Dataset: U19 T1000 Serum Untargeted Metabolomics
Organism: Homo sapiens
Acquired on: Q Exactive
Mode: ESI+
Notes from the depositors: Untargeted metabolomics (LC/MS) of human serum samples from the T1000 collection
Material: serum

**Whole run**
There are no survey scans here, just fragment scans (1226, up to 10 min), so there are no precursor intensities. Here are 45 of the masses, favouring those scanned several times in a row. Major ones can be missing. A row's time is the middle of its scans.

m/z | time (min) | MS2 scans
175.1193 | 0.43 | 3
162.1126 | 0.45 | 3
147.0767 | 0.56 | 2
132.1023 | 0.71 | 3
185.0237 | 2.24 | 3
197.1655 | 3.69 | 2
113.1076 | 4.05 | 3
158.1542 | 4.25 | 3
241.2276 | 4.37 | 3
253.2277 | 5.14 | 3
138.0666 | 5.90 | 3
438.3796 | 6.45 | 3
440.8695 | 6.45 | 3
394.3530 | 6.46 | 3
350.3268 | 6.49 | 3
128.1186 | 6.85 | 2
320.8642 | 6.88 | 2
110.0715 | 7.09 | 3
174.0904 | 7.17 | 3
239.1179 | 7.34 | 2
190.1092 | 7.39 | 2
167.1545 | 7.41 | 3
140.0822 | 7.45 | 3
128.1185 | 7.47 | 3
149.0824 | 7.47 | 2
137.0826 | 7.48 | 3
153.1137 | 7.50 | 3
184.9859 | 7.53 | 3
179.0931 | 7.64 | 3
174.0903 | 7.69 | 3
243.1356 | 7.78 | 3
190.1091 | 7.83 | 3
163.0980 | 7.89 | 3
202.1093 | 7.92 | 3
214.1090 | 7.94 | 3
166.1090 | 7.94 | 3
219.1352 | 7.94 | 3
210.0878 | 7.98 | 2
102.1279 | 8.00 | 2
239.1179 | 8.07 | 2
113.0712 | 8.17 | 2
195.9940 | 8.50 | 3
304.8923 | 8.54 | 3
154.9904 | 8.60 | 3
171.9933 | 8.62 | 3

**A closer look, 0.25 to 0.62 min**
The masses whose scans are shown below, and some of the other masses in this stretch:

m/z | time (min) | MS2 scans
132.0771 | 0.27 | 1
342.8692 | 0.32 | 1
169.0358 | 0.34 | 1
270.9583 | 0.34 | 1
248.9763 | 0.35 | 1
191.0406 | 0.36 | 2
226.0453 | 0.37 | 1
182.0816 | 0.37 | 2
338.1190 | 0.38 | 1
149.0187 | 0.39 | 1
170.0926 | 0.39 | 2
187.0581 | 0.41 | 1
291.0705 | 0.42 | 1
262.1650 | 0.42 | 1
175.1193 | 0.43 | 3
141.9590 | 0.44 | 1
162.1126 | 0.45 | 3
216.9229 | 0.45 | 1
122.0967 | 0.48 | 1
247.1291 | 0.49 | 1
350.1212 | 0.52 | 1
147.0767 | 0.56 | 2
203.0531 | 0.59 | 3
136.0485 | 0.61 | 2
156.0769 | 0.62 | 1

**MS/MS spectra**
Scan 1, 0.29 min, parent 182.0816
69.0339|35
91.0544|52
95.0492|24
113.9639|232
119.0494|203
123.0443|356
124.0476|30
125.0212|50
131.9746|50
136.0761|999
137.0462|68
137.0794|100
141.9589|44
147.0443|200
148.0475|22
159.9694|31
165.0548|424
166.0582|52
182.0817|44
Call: Formula C9H11NO3, ion [M+H]+. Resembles Tyrosine (NC(Cc1ccc(O)cc1)C(=O)O) but not peak for peak; possibly an isomer.
Annotated peaks:
  91.0544 C7H7+ loss of C2H5NO3
  95.0492 C6H7O+ loss of C3H5NO2
  119.0494 C8H7O+ loss of CH5NO2
  123.0443 C7H7O2+ loss of C2H5NO
  136.0761 C8H10NO+ loss of CH2O2
  147.0443 C9H7O2+ loss of H2O + NH3
  165.0548 C9H9O3+ loss of NH3
  182.0817 C9H12NO3+ (precursor)

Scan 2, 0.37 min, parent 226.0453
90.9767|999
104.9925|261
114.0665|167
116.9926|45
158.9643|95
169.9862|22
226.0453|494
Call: Elutes with scan 1, and together they fit one molecule, C9H11NO3, as [M+H]+ there and [M+2Na-H]+ here. Without that clue: Likely inorganic or metal-containing ion. (p = 0.80)

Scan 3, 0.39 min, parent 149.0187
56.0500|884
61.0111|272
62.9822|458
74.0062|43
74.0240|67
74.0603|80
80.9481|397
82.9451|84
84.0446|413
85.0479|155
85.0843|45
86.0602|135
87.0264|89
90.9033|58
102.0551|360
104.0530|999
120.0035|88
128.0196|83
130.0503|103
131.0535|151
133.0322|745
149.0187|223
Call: Small ions: 74.0240 C2H4NO2+. No confident formula. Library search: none.

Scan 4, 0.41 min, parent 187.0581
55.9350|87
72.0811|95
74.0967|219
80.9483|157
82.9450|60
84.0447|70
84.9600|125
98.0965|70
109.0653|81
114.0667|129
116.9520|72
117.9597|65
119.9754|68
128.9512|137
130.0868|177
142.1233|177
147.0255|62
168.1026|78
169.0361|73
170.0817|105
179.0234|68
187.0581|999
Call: Best ion formula, uncertain: C6H12NaO5+. This ion alone may not settle the call.

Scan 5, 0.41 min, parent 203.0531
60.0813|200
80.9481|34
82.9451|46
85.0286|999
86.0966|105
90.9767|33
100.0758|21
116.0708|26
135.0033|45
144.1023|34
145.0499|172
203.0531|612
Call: No confident formula. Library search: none.

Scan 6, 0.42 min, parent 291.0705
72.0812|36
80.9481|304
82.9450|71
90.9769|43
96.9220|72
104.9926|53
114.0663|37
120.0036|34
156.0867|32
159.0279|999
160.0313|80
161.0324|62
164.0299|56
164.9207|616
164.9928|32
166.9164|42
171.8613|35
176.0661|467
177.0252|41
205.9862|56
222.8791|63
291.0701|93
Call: [M+Na]+ of C10H12N4O5, probably Inosine, O=c1nc[nH]c2c1ncn2C1OC(CO)C(O)C1O. (p = 0.81).
Annotated peaks:
  159.0279 C5H4N4NaO+
  164.0299 C3H6N3O5+
  176.0661 C5H10N3O4+
  291.0701 C10H12N4NaO5+ (precursor)
Chance of each structure for C10H12N4O5 [M+Na]+:
  Inosine, O=c1nc[nH]c2c1ncn2C1OC(CO)C(O)C1O: 81%
  Allopurinol riboside, OCC1OC(n2ncc3c(O)ncnc32)C(O)C1O: 3%
  other: 16%

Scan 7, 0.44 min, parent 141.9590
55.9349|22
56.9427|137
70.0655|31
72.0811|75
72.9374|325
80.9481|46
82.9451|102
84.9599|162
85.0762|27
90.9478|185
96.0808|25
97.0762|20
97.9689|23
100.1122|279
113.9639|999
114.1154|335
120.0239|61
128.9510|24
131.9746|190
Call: Likely inorganic or metal-containing ion. (p = 0.80)

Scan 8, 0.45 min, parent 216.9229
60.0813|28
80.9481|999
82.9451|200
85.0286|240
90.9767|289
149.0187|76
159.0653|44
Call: Probably not a sample metabolite as such: salt cluster ion, C2H2O4ClNa4+. (p = 0.97)

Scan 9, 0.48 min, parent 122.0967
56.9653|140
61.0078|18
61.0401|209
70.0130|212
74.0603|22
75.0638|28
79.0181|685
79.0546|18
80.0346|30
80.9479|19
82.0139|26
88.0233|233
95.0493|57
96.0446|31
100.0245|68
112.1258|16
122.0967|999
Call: Best ion formula, uncertain: C8H12N+. A better scan would help confirm this. Much of the strong signal is not assigned to this ion.

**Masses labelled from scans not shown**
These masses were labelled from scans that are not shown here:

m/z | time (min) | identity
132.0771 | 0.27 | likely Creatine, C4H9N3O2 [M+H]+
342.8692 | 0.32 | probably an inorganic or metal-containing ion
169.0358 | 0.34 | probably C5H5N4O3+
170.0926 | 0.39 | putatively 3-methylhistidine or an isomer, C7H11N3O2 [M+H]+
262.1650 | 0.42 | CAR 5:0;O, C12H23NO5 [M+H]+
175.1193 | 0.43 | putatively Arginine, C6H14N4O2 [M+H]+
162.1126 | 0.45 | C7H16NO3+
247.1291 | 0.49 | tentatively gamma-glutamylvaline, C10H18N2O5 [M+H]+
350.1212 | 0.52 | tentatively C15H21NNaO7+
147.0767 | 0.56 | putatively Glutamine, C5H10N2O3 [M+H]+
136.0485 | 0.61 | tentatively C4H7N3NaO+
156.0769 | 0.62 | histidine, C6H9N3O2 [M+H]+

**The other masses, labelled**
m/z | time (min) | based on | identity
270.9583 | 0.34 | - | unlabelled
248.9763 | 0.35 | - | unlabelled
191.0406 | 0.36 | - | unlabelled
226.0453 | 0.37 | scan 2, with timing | probably [M+2Na-H]+ of the molecule that gives 182.0816 (tentatively Tyrosine or an isomer)
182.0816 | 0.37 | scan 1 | tentatively Tyrosine or an isomer, C9H11NO3 [M+H]+
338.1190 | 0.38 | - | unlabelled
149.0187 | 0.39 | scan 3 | unlabelled
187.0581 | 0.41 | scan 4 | tentatively C6H12NaO5+
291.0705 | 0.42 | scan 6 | likely Inosine, C10H12N4O5 [M+Na]+
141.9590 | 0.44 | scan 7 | probably an inorganic or metal-containing ion
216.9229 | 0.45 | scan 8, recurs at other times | probably a salt cluster ion (perhaps background, or a peak's tail)
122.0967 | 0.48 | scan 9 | tentatively C8H12N+ (the spectrum may be mixed)
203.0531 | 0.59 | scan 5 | unlabelled

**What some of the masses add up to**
- At 0.37 min, 2 masses probably come from one molecule, tentatively Tyrosine or an isomer (C9H11NO3): 182.0816 [M+H]+ and 226.0453 [M+2Na-H]+.